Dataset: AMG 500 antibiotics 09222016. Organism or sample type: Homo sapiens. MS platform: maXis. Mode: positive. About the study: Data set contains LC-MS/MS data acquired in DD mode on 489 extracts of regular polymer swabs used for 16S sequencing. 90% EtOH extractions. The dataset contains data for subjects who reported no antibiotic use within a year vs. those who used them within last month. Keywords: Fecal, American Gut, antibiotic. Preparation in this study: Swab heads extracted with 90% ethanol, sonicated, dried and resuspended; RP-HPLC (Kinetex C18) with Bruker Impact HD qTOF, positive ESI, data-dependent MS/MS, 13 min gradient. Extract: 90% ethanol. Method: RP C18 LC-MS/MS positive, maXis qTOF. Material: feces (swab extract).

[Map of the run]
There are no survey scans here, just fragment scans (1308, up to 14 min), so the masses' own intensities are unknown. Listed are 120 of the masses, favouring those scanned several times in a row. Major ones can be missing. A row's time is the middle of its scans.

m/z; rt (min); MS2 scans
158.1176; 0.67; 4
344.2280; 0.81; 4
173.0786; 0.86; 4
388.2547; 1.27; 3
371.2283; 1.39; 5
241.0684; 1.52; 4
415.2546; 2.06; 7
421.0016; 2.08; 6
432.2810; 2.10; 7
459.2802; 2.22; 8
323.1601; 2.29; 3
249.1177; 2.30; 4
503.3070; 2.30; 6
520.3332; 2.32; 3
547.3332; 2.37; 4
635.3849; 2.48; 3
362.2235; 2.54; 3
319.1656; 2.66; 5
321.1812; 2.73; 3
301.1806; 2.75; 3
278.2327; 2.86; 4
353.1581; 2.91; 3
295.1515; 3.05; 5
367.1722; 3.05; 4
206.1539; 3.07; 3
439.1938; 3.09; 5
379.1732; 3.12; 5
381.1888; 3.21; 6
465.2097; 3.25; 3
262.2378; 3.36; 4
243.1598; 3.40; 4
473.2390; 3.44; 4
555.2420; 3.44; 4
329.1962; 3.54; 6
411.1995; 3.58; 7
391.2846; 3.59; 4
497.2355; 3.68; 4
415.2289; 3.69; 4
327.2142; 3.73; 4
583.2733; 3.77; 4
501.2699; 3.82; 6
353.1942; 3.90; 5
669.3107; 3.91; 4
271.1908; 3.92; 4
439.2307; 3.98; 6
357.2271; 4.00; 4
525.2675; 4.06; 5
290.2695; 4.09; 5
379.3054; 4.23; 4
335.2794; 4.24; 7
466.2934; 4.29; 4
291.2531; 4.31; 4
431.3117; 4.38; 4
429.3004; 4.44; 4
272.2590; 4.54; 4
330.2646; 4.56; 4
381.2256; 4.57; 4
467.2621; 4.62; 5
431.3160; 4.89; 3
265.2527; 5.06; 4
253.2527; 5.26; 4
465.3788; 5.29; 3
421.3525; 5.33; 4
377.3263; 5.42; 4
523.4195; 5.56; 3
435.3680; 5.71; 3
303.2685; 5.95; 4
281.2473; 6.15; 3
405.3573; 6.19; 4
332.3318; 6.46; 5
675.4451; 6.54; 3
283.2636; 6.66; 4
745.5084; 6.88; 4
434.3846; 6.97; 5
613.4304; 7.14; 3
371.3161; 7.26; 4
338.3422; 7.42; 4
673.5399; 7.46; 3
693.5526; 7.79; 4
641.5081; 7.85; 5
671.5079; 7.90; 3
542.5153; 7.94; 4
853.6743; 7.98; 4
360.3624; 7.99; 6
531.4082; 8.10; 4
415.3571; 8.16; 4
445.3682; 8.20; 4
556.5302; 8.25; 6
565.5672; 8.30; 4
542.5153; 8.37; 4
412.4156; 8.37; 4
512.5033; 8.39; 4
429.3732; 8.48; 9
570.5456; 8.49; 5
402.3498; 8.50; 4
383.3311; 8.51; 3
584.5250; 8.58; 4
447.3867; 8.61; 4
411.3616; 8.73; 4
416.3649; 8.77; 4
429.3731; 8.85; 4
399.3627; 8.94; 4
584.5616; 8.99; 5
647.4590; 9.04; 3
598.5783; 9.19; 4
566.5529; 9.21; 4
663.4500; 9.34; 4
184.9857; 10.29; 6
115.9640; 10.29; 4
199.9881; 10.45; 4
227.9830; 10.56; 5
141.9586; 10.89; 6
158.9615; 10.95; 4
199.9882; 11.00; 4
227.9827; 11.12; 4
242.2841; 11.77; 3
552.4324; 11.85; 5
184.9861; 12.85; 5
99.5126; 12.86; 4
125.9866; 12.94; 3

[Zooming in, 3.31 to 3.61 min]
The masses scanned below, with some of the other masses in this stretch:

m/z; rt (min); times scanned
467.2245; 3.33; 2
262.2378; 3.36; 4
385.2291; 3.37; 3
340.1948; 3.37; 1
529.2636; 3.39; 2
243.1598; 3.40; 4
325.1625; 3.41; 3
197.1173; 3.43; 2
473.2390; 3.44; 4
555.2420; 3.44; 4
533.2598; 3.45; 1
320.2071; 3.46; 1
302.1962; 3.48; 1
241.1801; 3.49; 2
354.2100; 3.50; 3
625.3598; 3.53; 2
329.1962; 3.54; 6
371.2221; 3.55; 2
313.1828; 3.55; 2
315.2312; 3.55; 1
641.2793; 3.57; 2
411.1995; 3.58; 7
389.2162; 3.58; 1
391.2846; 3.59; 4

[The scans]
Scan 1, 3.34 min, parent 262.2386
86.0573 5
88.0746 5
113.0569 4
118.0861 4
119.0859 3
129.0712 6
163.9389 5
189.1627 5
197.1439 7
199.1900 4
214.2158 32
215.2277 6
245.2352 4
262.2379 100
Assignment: Tentative composition C14H32NO3+. A better scan would help confirm this.
Assigned peaks: 88.0746: C4H10NO+ | 118.0861: C5H12NO2+ | 119.0859: C9H11+ | 214.2158: C13H28NO+ loss of CH4O2 | 262.2379: C14H32NO3+ (precursor)

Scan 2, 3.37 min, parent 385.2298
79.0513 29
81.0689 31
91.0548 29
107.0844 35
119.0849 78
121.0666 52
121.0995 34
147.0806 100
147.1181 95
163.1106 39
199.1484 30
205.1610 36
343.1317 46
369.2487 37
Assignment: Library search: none. Formula: undetermined. By mass alone: 119.0849 C9H11+, 91.0548 C7H7+.

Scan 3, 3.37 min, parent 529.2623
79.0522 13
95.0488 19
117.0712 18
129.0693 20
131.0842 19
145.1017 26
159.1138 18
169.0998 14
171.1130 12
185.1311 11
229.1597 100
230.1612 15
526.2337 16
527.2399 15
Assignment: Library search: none. Formula: undetermined. By mass alone: 145.1017 C11H13+, 129.0693 C10H9+.

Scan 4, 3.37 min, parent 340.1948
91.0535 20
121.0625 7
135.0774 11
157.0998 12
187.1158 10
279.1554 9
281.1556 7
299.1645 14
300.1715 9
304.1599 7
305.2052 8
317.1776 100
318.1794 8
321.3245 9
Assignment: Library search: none. Formula: undetermined. By mass alone: 91.0535 C7H7+.

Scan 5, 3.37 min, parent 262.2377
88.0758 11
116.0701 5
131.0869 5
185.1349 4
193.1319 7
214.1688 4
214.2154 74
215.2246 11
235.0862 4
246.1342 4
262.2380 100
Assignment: Tentative composition C14H32NO3+.
Candidates, with the chance of each: N,N-bis(2-hydroxyethyl)decan-1-amine oxide, CCCCCCCCCC[N+]([O-])(CCO)CCO as [M+H]+, p=0.09 | CCCCCCCCCC[N+](CO)(CO)CCO as [M]+ (in silico), p=0.05 | CCCCCCCCCCC[N+](CO)(CO)CO as [M]+ (in silico), p=0.03 | none of these, p=0.83
Assigned peaks: 88.0758: C4H10NO+ | 116.0701: C5H10NO2+ | 214.2154: C13H28NO+ loss of CH4O2 | 262.2380: C14H32NO3+ (precursor)

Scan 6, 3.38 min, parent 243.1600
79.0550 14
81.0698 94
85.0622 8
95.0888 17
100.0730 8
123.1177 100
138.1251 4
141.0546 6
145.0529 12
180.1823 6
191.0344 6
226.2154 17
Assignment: Ion C13H23O4+, likely [M+H]+ of C13H22O4; structure open. A better scan would help confirm this.
Assigned peaks: 79.0550: C6H7+ | 81.0698: C6H9+ | 123.1177: C9H15+ | 141.0546: C7H9O3+

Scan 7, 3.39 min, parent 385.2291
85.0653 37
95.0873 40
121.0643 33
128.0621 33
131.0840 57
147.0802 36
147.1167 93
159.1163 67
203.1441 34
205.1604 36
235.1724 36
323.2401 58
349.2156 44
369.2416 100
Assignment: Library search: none. Formula: undetermined. By mass alone: 159.1163 C12H15+, 147.1167 C11H15+, 85.0653 C5H9O+.

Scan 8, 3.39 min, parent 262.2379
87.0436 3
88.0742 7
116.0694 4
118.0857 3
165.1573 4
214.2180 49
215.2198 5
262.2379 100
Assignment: Tentative composition C14H32NO3+. A better scan would help confirm this.

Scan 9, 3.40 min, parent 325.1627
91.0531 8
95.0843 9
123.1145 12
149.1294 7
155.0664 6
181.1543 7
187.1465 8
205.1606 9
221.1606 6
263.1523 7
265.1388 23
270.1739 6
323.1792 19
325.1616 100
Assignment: Tentative composition C15H26NaO6+. A better scan would help confirm this.

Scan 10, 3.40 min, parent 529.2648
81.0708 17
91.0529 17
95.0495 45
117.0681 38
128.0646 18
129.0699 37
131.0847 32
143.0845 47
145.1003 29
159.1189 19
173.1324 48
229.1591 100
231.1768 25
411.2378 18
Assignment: Tentative composition C26H41O11+.
Assigned peaks: 81.0708: C6H9+ | 95.0495: C6H7O+ | 129.0699: C10H9+ | 131.0847: C10H11+ | 143.0845: C11H11+ | 145.1003: C11H13+ | 173.1324: C13H17+ | 229.1591: C16H21O+ | 411.2378: C22H35O7+

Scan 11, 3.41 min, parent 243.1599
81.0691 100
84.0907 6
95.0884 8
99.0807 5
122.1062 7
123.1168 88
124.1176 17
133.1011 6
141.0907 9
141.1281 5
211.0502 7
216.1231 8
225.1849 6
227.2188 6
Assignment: Ion C13H23O4+, likely [M+H]+ of C13H22O4; structure open. A better scan would help confirm this.
Assigned peaks: 81.0691: C6H9+ | 99.0807: C6H11O+ | 123.1168: C9H15+ | 133.1011: C10H13+ | 141.0907: C8H13O2+ | 141.1281: C9H17O+

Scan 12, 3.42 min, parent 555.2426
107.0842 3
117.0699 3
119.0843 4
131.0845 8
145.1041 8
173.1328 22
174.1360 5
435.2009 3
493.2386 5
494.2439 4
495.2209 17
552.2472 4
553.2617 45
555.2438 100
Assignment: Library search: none. Formula: undetermined. Mass differences fit C2H4O2 to 495.2209. By mass alone: 173.1328 C13H17+, 117.0699 C9H9+.

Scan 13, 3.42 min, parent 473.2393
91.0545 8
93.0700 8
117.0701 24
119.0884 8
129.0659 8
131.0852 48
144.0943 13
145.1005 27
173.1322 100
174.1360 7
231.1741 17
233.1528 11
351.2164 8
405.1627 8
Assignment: Ion C23H37O10+, likely [M+H]+ of C23H36O10; structure open.
Candidates for C23H36O10 [M+H]+, with the chance of each: C=CCC(CC(CC(CC(CC(C)OC(C)=O)OC(C)=O)OC(C)=O)OC(C)=O)OC(C)=O, p=0.11 | none of these, p=0.89
Assigned peaks: 91.0545: C7H7+ | 93.0700: C7H9+ | 117.0701: C9H9+ | 131.0852: C10H11+ | 145.1005: C11H13+ | 173.1322: C13H17+ | 231.1741: C16H23O+ | 233.1528: C15H21O2+ | 351.2164: C20H31O5+

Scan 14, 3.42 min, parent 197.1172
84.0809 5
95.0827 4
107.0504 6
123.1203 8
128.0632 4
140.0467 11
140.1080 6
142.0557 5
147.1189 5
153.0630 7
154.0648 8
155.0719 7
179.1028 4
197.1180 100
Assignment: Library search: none. Formula: undetermined.

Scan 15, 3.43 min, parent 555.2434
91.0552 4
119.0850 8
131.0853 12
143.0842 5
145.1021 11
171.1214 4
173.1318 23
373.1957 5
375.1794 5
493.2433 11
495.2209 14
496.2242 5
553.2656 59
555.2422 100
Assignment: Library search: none. Formula: undetermined. Mass differences fit C2H4O2 to 495.2209. By mass alone: 173.1318 C13H17+, 131.0853 C10H11+, 119.0850 C9H11+.

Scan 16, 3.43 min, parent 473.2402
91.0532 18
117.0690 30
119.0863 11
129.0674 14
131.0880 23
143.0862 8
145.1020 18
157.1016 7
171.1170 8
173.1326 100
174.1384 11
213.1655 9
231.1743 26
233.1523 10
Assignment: Ion C23H37O10+, likely [M+H]+ of C23H36O10; structure open.
Candidates for C23H36O10 [M+H]+, with the chance of each: C=CCC(CC(CC(CC(CC(C)OC(C)=O)OC(C)=O)OC(C)=O)OC(C)=O)OC(C)=O, p=0.11 | none of these, p=0.89
Assigned peaks: 91.0532: C7H7+ | 117.0690: C9H9+ | 119.0863: C9H11+ | 143.0862: C11H11+ | 145.1020: C11H13+ | 157.1016: C12H13+ | 171.1170: C13H15+ | 173.1326: C13H17+ | 231.1743: C16H23O+ | 233.1523: C15H21O2+

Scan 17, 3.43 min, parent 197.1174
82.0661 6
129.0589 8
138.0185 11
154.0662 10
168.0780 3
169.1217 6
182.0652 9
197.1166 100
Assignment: Tentative composition C11H17O3+. A better scan would help confirm this.

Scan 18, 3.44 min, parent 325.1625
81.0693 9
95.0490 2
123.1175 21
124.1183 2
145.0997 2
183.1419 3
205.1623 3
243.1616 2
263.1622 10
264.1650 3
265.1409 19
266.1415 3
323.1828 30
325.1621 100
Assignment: Ion C15H26NaO6+, likely [M+Na]+ of C15H26O6; structure open.
Candidates for C15H26O6 [M+Na]+, with the chance of each: 2,2-bis(acetyloxymethyl)heptyl acetate, CCCCCC(COC(C)=O)(COC(C)=O)COC(C)=O, p=0.08 | (3,6-diacetyloxy-2,4-dimethylheptyl) acetate, CC(=O)OCC(C)C(OC(C)=O)C(C)CC(C)OC(C)=O, p=0.08 | none of these, p=0.84
Assigned peaks: 81.0693: C6H9+ | 95.0490: C6H7O+ | 123.1175: C9H15+ | 263.1622: C14H24NaO3+ loss of CH2O3 | 265.1409: C13H22NaO4+ loss of C2H4O2 | 325.1621: C15H26NaO6+ (precursor)

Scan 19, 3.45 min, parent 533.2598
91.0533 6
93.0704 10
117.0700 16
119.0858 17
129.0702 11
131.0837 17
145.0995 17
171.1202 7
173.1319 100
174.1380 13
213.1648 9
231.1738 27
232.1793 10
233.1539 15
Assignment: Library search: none. Formula: undetermined. By mass alone: 173.1319 C13H17+, 129.0702 C10H9+, 119.0858 C9H11+, 117.0700 C9H9+, 93.0704 C7H9+.

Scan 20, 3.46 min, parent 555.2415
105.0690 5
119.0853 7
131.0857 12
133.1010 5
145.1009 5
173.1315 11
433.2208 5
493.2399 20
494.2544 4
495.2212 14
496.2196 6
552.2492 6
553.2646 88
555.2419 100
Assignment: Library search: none. Formula: undetermined. Mass differences fit C2H4O2 to 495.2212. By mass alone: 145.1009 C11H13+, 133.1010 C10H13+, 131.0857 C10H11+, 119.0853 C9H11+, 105.0690 C8H9+.

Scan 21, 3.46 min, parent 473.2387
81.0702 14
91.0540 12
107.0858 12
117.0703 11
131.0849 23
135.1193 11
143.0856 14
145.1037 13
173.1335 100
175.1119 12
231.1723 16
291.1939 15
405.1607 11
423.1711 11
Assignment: Tentative composition C23H37O10+. A better scan would help confirm this.

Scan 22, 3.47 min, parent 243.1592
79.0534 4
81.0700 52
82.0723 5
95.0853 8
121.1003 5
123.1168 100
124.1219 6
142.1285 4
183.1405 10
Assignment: Ion C13H23O4+, likely [M+H]+ of C13H22O4; structure open.
Assigned peaks: 79.0534: C6H7+ | 81.0700: C6H9+ | 95.0853: C7H11+ | 121.1003: C9H13+ | 123.1168: C9H15+

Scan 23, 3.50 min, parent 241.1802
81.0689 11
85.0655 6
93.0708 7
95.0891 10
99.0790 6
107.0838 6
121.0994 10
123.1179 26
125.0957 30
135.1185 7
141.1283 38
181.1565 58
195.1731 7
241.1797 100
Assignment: Composition C14H25O3+; not identified further. A better scan would help confirm this.

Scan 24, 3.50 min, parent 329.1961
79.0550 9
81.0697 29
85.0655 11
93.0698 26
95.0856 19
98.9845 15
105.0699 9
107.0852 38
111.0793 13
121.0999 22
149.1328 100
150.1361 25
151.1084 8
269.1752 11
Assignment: Ion C17H29O6+, likely [M+H]+ of C17H28O6; structure open.
Assigned peaks: 79.0550: C6H7+ | 81.0697: C6H9+ | 85.0655: C5H9O+ | 93.0698: C7H9+ | 95.0856: C7H11+ | 105.0699: C8H9+ | 107.0852: C8H11+ | 111.0793: C7H11O+ | 149.1328: C11H17+ | 269.1752: C15H25O4+ loss of C2H4O2

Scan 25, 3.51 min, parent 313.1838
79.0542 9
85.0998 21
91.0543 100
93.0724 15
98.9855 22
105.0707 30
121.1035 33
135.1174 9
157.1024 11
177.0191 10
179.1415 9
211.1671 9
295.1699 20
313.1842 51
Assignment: Tentative composition C17H29O3S+. A better scan would help confirm this.

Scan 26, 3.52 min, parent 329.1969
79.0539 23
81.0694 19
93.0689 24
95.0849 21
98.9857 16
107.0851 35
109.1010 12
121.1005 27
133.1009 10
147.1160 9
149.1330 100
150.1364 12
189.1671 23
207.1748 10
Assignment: Ion C17H29O6+, likely [M+H]+ of C17H28O6; structure open.
Assigned peaks: 79.0539: C6H7+ | 81.0694: C6H9+ | 93.0689: C7H9+ | 95.0849: C7H11+ | 107.0851: C8H11+ | 109.1010: C8H13+ | 121.1005: C9H13+ | 133.1009: C10H13+ | 147.1160: C11H15+ | 149.1330: C11H17+ | 207.1748: C14H23O+

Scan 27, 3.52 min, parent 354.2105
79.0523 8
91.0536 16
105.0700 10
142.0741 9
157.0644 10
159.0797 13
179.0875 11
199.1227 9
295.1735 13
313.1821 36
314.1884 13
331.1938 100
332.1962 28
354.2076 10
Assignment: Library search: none. Formula: undetermined. By mass alone: 105.0700 C8H9+, 91.0536 C7H7+.

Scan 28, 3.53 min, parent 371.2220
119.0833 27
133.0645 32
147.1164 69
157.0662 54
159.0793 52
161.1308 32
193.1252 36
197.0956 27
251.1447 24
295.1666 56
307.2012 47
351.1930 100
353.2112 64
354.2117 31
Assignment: Tentative composition C23H31O4+. A better scan would help confirm this.

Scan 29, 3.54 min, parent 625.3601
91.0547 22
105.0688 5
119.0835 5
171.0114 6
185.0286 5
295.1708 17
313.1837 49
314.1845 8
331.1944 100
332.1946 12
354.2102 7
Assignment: Tentative composition C34H57O6S2+.
Assigned peaks: 91.0547: C7H7+ | 105.0688: C8H9+ | 171.0114: C7H7O3S+ | 185.0286: C5H13O3S2+ | 313.1837: C17H29O3S+ | 331.1944: C17H31O4S+

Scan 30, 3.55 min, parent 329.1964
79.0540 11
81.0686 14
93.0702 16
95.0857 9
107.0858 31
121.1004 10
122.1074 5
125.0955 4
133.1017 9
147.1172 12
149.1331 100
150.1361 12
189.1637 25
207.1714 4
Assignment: Ion C17H29O6+, likely [M+H]+ of C17H28O6; structure open. Likely class: Carboxylic acids and derivatives.
Assigned peaks: 79.0540: C6H7+ | 93.0702: C7H9+ | 95.0857: C7H11+ | 107.0858: C8H11+ | 121.1004: C9H13+ | 125.0955: C8H13O+ | 133.1017: C10H13+ | 147.1172: C11H15+ | 149.1331: C11H17+ | 189.1637: C14H21+

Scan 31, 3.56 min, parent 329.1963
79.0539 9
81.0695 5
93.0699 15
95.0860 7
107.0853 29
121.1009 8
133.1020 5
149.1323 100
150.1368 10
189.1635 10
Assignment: Ion C17H29O6+, likely [M+H]+ of C17H28O6; structure open.
Assigned peaks: 79.0539: C6H7+ | 81.0695: C6H9+ | 93.0699: C7H9+ | 95.0860: C7H11+ | 107.0853: C8H11+ | 121.1009: C9H13+ | 133.1020: C10H13+ | 149.1323: C11H17+ | 189.1635: C14H21+

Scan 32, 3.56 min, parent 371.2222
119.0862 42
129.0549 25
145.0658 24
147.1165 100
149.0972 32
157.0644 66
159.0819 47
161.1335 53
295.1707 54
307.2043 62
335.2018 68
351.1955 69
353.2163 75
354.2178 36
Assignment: Composition C23H31O4+; not identified further.
Assigned peaks: 119.0862: C9H11+ | 129.0549: C6H9O3+ | 147.1165: C11H15+ | 157.0644: C11H9O+ | 295.1707: C20H23O2+ loss of C3H8O2 | 307.2043: C22H27O+ loss of CH2O2 + H2O | 335.2018: C23H27O2+ loss of 2 H2O

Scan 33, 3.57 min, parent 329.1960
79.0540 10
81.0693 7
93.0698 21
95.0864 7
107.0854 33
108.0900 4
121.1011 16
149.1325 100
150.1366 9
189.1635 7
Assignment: Ion C17H29O6+, likely [M+H]+ of C17H28O6; structure open.
Assigned peaks: 79.0540: C6H7+ | 81.0693: C6H9+ | 93.0698: C7H9+ | 95.0864: C7H11+ | 107.0854: C8H11+ | 121.1011: C9H13+ | 149.1325: C11H17+ | 189.1635: C14H21+

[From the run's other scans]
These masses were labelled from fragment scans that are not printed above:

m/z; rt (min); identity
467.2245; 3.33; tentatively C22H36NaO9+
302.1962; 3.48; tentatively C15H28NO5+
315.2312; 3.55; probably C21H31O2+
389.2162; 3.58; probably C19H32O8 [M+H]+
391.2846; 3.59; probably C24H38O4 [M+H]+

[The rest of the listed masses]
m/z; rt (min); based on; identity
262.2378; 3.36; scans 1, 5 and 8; tentatively C14H32NO3+
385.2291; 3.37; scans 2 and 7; not assigned
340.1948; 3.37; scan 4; not assigned
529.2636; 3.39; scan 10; tentatively C26H41O11+
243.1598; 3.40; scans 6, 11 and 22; probably C13H22O4 [M+H]+
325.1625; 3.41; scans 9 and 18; probably C15H26O6 [M+Na]+
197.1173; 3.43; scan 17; tentatively C11H17O3+
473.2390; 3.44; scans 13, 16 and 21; probably C23H36O10 [M+H]+
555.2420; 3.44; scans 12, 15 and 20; not assigned
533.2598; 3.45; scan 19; not assigned
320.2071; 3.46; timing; probably [M+NH4]+ of the molecule that gives 325.1625 (C15H26O6)
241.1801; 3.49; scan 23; probably C14H25O3+
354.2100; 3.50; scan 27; not assigned
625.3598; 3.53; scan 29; tentatively C34H57O6S2+
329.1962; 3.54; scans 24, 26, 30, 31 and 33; probably C17H28O6 [M+H]+
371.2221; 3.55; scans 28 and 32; tentatively C23H31O4+
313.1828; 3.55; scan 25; tentatively C17H29O3S+
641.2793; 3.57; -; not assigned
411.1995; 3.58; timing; probably [M+Na]+ of the molecule that gives 389.2162 (C19H32O8)

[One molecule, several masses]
- At 3.41 min, 2 masses probably come from one molecule, C15H26O6: 325.1625 [M+Na]+ and 320.2071 [M+NH4]+.
- At 3.58 min, 2 masses probably come from one molecule, C19H32O8: 389.2162 [M+H]+ and 411.1995 [M+Na]+.